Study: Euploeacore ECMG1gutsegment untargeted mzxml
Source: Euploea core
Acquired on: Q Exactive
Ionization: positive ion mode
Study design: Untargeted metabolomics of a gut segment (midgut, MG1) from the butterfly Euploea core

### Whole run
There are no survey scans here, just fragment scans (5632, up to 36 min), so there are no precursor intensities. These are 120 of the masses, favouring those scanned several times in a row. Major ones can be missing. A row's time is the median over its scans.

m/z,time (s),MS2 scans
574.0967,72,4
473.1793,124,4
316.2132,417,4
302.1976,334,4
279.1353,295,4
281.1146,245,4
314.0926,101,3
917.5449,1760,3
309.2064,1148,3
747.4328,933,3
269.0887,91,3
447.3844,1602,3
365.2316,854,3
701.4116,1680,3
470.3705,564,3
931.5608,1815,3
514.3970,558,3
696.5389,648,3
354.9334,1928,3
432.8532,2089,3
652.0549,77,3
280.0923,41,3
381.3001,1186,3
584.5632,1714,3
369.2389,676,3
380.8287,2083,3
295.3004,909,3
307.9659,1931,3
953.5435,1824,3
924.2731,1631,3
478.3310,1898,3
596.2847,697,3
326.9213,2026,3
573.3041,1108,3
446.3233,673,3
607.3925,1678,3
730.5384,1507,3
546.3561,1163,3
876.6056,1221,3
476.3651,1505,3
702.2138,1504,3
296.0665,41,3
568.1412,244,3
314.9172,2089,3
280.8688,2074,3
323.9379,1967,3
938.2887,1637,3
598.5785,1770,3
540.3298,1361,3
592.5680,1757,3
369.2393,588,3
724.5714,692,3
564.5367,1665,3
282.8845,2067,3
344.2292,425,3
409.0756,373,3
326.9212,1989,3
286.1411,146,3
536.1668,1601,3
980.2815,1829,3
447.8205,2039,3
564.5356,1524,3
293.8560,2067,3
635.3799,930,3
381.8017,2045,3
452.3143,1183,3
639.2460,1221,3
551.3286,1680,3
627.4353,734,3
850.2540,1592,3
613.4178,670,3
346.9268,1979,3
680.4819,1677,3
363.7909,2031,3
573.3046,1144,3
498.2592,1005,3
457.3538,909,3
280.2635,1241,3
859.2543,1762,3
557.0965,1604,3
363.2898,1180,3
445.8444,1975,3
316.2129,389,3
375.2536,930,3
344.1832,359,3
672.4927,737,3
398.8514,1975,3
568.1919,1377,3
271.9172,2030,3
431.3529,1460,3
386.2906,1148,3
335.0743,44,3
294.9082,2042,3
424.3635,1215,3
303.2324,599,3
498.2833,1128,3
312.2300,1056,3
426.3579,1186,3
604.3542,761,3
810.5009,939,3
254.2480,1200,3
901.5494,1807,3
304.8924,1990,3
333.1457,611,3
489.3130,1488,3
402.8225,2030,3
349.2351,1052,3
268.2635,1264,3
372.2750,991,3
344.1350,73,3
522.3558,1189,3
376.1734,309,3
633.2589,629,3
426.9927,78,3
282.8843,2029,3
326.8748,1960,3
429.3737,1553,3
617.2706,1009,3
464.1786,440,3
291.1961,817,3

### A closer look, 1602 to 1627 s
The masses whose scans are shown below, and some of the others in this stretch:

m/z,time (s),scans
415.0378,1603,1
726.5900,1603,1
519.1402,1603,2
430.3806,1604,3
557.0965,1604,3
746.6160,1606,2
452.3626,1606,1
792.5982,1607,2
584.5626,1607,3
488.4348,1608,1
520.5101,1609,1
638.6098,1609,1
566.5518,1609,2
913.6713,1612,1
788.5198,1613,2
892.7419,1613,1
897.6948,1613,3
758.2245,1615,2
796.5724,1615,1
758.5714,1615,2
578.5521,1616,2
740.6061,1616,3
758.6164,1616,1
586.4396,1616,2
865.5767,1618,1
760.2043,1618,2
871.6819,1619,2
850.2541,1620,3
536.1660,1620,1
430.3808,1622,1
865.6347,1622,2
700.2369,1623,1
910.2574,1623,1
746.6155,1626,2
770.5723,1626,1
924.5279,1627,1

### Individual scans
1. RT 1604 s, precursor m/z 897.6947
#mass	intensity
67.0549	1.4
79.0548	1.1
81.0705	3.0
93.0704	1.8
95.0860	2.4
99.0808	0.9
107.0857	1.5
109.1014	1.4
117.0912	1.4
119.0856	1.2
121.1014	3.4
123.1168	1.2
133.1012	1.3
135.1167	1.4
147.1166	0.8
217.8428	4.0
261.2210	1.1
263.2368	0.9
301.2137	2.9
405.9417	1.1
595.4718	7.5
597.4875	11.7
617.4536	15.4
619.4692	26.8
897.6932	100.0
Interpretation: C57H94NaO6+; most likely C57H94O6 as [M+Na]+. No structure assigned. Class: Glycerolipids.
Fragment ions: 67.0549 C5H7+ | 79.0548 C6H7+ | 81.0705 C6H9+ | 93.0704 C7H9+ | 95.0860 C7H11+ | 107.0857 C8H11+ | 109.1014 C8H13+ | 117.0912 C6H13O2+ | 119.0856 C9H11+ | 121.1014 C9H13+ | 123.1168 C9H15+ | 133.1012 C10H13+ | 135.1167 C10H15+ | 261.2210 C18H29O+ | 301.2137 C18H30NaO2+ | 617.4536 C39H62NaO4+ | 619.4692 C39H64NaO4+ | 897.6932 precursor

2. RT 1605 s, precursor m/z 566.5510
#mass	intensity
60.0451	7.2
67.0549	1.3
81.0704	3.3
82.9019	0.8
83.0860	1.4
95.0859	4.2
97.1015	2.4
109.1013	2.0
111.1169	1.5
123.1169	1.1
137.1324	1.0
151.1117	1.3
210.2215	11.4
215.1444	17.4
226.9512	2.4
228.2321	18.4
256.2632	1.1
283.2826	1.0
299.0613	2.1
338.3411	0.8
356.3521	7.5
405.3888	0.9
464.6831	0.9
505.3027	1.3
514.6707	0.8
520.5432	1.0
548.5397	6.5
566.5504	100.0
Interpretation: Composition C36H72NO3+; not identified further. Class: Sphingolipids.
Fragment ions: 60.0451 C2H6NO+ | 67.0549 C5H7+ | 81.0704 C6H9+ | 83.0860 C6H11+ | 95.0859 C7H11+ | 97.1015 C7H13+ | 109.1013 C8H13+ | 111.1169 C8H15+ | 123.1169 C9H15+ | 137.1324 C10H17+ | 151.1117 C10H15O+ | 210.2215 C14H28N+ | 228.2321 C14H30NO+ | 256.2632 C16H34NO+ | 338.3411 C22H44NO+ | 356.3521 C22H46NO2+ | 548.5397 C36H70NO2+ (loss of H2O) | 566.5504 precursor

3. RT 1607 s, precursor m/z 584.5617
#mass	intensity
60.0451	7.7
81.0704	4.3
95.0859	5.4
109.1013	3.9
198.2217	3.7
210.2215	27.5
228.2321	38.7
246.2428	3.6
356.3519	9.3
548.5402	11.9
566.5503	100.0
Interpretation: A weak lead: Cer 36:0;O3, C36H73NO4, [M+H]+.
Fragment ions: 60.0451 C2H6NO+ | 81.0704 C6H9+ | 95.0859 C7H11+ | 210.2215 C14H28N+ | 228.2321 C14H30NO+ | 356.3519 C22H46NO2+ | 548.5402 C36H70NO2+ (loss of 2 H2O) | 566.5503 C36H72NO3+ (loss of H2O)

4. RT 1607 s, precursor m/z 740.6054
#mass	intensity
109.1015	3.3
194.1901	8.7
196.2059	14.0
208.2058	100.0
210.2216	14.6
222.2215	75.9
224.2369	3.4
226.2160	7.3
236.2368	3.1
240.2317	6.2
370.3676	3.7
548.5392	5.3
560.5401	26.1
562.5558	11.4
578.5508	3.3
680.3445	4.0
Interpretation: C43H82NO8+; most likely C43H81NO8 as [M+H]+. No structure assigned. Class: Sphingolipids.
Fragment ions: 194.1901 C13H24N+ | 196.2059 C13H26N+ | 208.2058 C14H26N+ | 210.2216 C14H28N+ | 222.2215 C15H28N+ | 226.2160 C14H28NO+ | 240.2317 C15H30NO+ | 548.5392 C36H70NO2+ | 560.5401 C37H70NO2+ | 562.5558 C37H72NO2+

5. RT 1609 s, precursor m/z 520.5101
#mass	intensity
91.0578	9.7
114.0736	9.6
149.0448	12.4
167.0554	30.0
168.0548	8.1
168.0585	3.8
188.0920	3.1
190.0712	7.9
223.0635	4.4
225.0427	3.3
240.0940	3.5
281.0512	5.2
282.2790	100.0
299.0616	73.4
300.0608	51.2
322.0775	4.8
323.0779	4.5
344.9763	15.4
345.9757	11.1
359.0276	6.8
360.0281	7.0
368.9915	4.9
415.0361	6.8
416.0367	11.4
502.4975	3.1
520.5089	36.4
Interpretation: Tentative composition C34H66NO2+. Some main peaks are unassigned, so the spectrum may be mixed.

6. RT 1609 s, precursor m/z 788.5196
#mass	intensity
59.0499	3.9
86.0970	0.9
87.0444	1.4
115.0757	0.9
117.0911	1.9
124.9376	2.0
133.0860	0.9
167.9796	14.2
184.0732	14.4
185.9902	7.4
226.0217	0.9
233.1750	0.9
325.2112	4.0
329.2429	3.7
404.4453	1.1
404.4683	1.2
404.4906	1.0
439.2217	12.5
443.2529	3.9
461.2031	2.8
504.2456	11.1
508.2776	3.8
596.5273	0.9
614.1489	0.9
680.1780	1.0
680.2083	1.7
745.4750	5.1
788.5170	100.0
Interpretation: Tentative composition C43H76NNaO8P+.
Fragment ions: 59.0499 C3H7O+ | 86.0970 C5H12N+ | 87.0444 C4H7O2+ | 115.0757 C6H11O2+ | 117.0911 C6H13O2+ | 233.1750 C12H25O4+ | 439.2217 C21H37NaO6P+ | 443.2529 C21H41NaO6P+ | 788.5170 precursor

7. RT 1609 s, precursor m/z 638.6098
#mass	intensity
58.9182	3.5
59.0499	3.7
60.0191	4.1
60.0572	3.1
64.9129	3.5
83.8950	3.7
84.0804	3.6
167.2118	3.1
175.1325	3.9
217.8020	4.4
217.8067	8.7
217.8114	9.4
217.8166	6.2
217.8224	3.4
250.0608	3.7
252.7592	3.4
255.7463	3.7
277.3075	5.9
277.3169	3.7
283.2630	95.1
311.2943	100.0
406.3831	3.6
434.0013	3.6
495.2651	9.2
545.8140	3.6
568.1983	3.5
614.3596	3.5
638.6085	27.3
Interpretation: Tentative composition C40H80NO4+.
Fragment ions: 283.2630 C18H35O2+ | 311.2943 C20H39O2+ | 638.6085 precursor

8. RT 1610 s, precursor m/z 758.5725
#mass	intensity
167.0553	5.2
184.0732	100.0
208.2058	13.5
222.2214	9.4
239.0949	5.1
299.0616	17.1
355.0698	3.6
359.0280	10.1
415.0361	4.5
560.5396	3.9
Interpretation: Fragments are those of a phosphatidylcholine. Mass fits PC 34:2, C42H80NO8P, as [M+H]+.
Fragment ions: 184.0732 C5H15NO4P+ | 208.2058 C14H26N+ | 222.2214 C15H28N+

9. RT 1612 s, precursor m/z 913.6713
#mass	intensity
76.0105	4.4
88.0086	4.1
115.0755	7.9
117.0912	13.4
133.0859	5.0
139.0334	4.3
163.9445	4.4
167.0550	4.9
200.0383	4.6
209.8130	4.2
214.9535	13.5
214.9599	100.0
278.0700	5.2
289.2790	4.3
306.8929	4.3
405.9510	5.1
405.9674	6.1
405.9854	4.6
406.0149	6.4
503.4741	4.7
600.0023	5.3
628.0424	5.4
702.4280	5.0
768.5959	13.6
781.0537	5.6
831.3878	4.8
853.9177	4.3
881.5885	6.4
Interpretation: Composition C57H94KO6+; not identified further. This ion alone may not settle the call. Some main peaks are unassigned, so the spectrum may be mixed.

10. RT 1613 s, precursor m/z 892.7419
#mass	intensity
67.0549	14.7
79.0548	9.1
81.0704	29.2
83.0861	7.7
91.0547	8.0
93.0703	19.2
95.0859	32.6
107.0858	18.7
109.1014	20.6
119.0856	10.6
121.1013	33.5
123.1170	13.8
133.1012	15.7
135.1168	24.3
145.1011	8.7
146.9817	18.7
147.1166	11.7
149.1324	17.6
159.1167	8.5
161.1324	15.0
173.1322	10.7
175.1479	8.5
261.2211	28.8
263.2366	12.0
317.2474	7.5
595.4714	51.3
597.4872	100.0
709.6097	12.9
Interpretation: [M+NH4]+ of TG 54:8, C57H94O6 (rule-based lipid annotation). Only the total of carbons and double bonds is known.
Fragment ions: 67.0549 C5H7+ | 79.0548 C6H7+ | 81.0704 C6H9+ | 83.0861 C6H11+ | 91.0547 C7H7+ | 93.0703 C7H9+ | 95.0859 C7H11+ | 107.0858 C8H11+ | 109.1014 C8H13+ | 119.0856 C9H11+ | 121.1013 C9H13+ | 123.1170 C9H15+ | 133.1012 C10H13+ | 135.1168 C10H15+ | 145.1011 C11H13+ | 147.1166 C11H15+ | 149.1324 C11H17+ | 159.1167 C12H15+ | 161.1324 C12H17+ | 173.1322 C13H17+ | 175.1479 C13H19+ | 261.2211 C18H29O+ | 263.2366 C18H31O+ | 317.2474 C21H33O2+ | 595.4714 C39H63O4+ | 597.4872 C39H65O4+

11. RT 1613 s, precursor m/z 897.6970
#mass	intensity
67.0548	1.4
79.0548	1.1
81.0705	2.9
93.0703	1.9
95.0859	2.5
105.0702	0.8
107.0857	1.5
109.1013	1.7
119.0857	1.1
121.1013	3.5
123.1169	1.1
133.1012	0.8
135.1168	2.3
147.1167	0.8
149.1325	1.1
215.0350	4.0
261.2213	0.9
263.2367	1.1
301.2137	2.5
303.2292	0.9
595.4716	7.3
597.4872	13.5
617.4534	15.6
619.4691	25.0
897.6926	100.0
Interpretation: C57H94NaO6+; most likely C57H94O6 as [M+Na]+. No structure assigned. Class: Glycerolipids.
Fragment ions: 67.0548 C5H7+ | 79.0548 C6H7+ | 81.0705 C6H9+ | 93.0703 C7H9+ | 95.0859 C7H11+ | 107.0857 C8H11+ | 109.1013 C8H13+ | 119.0857 C9H11+ | 121.1013 C9H13+ | 123.1169 C9H15+ | 135.1168 C10H15+ | 149.1325 C11H17+ | 215.0350 C12H7O4+ | 263.2367 C18H31O+ | 301.2137 C18H30NaO2+ | 617.4534 C39H62NaO4+ | 619.4691 C39H64NaO4+ | 897.6926 precursor

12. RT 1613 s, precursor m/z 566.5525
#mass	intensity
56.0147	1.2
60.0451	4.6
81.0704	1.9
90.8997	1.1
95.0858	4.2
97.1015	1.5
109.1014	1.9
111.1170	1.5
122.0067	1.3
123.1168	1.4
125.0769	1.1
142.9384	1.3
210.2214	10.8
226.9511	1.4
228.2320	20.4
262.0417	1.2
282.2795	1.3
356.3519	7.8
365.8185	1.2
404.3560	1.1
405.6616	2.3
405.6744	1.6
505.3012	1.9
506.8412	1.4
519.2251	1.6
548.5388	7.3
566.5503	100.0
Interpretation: Elutes with scan 3, and together they fit one molecule, C36H73NO4, as [M+H]+ there and [M+H-H2O]+ here. The ion is then C36H72NO3+.
Fragment ions: 60.0451 C2H6NO+ | 81.0704 C6H9+ | 95.0858 C7H11+ | 97.1015 C7H13+ | 109.1014 C8H13+ | 111.1170 C8H15+ | 123.1168 C9H15+ | 210.2214 C14H28N+ | 228.2320 C14H30NO+ | 282.2795 C18H36NO+ | 356.3519 C22H46NO2+ | 548.5388 C36H70NO2+ (loss of H2O) | 566.5503 precursor

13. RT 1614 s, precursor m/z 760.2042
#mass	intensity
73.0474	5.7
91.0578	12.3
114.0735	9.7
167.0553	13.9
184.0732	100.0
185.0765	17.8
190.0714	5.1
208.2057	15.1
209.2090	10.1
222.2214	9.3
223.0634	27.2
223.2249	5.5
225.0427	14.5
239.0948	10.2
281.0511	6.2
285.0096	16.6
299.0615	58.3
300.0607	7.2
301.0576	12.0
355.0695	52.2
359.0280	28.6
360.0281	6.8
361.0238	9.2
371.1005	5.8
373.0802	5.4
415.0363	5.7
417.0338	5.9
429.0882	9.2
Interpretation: Reads as siloxane background ion.

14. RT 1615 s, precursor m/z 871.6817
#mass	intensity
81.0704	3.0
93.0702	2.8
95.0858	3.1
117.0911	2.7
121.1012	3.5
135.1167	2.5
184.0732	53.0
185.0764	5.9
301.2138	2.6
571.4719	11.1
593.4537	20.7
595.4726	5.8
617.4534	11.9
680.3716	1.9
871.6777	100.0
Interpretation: Fragments with one fitting formula: 121.1012 C9H13+, 117.0911 C6H13O2+, 95.0858 C7H11+, 93.0702 C7H9+, 81.0704 C6H9+.

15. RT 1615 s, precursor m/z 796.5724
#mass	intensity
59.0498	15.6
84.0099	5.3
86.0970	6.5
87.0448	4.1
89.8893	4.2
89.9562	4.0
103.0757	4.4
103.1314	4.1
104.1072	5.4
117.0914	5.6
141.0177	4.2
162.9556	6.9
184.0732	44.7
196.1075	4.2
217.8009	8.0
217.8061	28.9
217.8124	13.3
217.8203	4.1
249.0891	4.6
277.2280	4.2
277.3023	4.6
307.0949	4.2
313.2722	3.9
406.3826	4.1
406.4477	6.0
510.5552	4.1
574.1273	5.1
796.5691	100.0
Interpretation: Fragments with one fitting formula: 117.0914 C6H13O2+, 104.1072 C5H14NO+, 103.0757 C5H11O2+, 87.0448 C4H7O2+, 86.0970 C5H12N+, 59.0498 C3H7O+.

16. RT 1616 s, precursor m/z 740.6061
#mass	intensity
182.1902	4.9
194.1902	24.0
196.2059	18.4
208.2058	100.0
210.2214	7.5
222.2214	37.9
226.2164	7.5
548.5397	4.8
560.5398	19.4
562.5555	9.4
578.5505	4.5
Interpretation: C43H82NO8+; most likely C43H81NO8 as [M+H]+. No structure assigned.
Fragment ions: 182.1902 C12H24N+ | 194.1902 C13H24N+ | 196.2059 C13H26N+ | 208.2058 C14H26N+ | 210.2214 C14H28N+ | 222.2214 C15H28N+ | 226.2164 C14H28NO+ | 548.5397 C36H70NO2+ | 560.5398 C37H70NO2+ | 562.5555 C37H72NO2+ | 578.5505 C37H72NO3+

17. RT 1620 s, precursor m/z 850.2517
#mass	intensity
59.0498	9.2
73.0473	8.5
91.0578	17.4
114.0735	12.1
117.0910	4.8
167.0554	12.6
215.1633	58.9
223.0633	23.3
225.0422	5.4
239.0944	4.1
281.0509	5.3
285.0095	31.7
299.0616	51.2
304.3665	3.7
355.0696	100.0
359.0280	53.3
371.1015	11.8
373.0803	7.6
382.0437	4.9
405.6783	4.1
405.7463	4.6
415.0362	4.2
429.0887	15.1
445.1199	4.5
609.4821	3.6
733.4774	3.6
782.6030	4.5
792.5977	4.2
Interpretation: Reads as siloxane background ion.

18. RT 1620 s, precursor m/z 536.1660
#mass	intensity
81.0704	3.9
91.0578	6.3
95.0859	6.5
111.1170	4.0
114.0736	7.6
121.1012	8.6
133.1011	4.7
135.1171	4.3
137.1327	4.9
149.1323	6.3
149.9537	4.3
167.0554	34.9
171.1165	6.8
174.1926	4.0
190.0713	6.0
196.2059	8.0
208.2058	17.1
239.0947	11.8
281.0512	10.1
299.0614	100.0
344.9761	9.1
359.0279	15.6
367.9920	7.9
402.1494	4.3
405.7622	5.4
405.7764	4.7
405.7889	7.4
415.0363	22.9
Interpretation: Fragments with one fitting formula: 171.1165 C13H15+, 149.1323 C11H17+, 121.1012 C9H13+, 95.0859 C7H11+.

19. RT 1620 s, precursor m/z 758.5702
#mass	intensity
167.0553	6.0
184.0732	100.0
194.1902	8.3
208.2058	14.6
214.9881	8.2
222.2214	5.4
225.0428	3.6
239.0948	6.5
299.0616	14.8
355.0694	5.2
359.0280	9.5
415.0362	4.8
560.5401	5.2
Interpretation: [M+H]+ of PC 34:2, C42H80NO8P (rule-based lipid annotation). Sum composition; the individual chains are not resolved.
Fragment ions: 184.0732 C5H15NO4P+ | 194.1902 C13H24N+ | 208.2058 C14H26N+ | 222.2214 C15H28N+ | 560.5401 C37H70NO2+

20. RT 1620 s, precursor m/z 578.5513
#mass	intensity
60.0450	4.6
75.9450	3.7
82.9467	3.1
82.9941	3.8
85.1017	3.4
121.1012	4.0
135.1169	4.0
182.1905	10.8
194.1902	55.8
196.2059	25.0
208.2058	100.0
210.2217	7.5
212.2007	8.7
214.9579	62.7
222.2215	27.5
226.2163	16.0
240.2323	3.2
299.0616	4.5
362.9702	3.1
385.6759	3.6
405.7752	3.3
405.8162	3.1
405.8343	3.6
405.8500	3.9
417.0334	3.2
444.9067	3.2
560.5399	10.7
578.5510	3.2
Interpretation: C37H72NO3+; most likely C37H71NO3 as [M+H]+. No structure assigned. Class: Sphingolipids.
Fragment ions: 60.0450 C2H6NO+ | 121.1012 C9H13+ | 135.1169 C10H15+ | 182.1905 C12H24N+ | 194.1902 C13H24N+ | 196.2059 C13H26N+ | 208.2058 C14H26N+ | 210.2217 C14H28N+ | 212.2007 C13H26NO+ | 222.2215 C15H28N+ | 226.2163 C14H28NO+ | 560.5399 C37H70NO2+ (loss of H2O) | 578.5510 precursor

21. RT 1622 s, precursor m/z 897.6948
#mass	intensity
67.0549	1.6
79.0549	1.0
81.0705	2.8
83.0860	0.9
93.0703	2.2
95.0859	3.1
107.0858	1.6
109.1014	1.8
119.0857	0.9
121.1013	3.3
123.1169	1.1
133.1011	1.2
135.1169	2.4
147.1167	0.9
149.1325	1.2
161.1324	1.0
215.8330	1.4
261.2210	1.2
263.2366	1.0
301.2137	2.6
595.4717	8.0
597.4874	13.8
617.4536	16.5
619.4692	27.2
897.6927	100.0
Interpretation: C57H94NaO6+; most likely C57H94O6 as [M+Na]+. No structure assigned.
Fragment ions: 67.0549 C5H7+ | 81.0705 C6H9+ | 93.0703 C7H9+ | 95.0859 C7H11+ | 107.0858 C8H11+ | 109.1014 C8H13+ | 121.1013 C9H13+ | 123.1169 C9H15+ | 133.1011 C10H13+ | 135.1169 C10H15+ | 149.1325 C11H17+ | 261.2210 C18H29O+ | 301.2137 C18H30NaO2+ | 617.4536 C39H62NaO4+ | 619.4692 C39H64NaO4+ | 897.6927 precursor

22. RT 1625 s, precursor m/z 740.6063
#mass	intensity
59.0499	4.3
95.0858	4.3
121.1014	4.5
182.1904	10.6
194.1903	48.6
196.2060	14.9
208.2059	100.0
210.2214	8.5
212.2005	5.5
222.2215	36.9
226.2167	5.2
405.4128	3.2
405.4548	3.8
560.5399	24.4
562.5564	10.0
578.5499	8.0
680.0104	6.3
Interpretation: C43H82NO8+; most likely C43H81NO8 as [M+H]+. No structure assigned.
Fragment ions: 59.0499 C3H7O+ | 95.0858 C7H11+ | 121.1014 C9H13+ | 182.1904 C12H24N+ | 194.1903 C13H24N+ | 196.2060 C13H26N+ | 208.2059 C14H26N+ | 210.2214 C14H28N+ | 212.2005 C13H26NO+ | 222.2215 C15H28N+ | 226.2167 C14H28NO+ | 560.5399 C37H70NO2+ | 562.5564 C37H72NO2+ | 578.5499 C37H72NO3+

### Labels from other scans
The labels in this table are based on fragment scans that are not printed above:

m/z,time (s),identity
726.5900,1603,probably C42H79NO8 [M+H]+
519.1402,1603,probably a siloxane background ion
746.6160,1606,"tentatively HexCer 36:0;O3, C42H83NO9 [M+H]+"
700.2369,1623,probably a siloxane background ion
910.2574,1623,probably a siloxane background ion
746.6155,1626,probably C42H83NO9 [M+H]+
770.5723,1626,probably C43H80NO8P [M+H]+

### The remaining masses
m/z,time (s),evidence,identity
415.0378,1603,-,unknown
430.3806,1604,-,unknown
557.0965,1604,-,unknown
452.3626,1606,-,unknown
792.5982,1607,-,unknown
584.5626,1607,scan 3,"tentatively Cer 36:0;O3, C36H73NO4 [M+H]+"
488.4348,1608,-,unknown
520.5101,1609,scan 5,tentatively C34H66NO2+ (the spectrum may be mixed)
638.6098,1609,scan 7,tentatively C40H80NO4+
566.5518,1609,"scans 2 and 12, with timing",probably [M+H-H2O]+ of the molecule that gives 584.5626 (tentatively Cer 36:0;O3)
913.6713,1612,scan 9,probably C57H94KO6+ (the spectrum may be mixed)
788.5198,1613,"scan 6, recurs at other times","tentatively C43H76NNaO8P+ (perhaps background, or a peak's tail)"
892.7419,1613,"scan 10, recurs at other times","TG 54:8, C57H94O6 [M+NH4]+ (perhaps background, or a peak's tail)"
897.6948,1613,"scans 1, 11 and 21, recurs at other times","probably C57H94O6 [M+Na]+ (perhaps background, or a peak's tail)"
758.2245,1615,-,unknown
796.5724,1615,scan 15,unknown
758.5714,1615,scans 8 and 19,"PC 34:2, C42H80NO8P [M+H]+"
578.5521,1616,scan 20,probably C37H71NO3 [M+H]+
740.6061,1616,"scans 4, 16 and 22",probably C43H81NO8 [M+H]+
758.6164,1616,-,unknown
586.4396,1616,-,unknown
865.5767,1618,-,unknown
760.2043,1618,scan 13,probably a siloxane background ion
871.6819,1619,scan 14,unknown
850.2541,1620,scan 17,probably a siloxane background ion
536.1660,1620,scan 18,unknown
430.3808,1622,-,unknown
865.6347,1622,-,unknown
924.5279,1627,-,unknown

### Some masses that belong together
- At 1607 s, 2 masses probably come from one molecule, tentatively Cer 36:0;O3 (C36H73NO4): 584.5626 [M+H]+ and 566.5518 [M+H-H2O]+.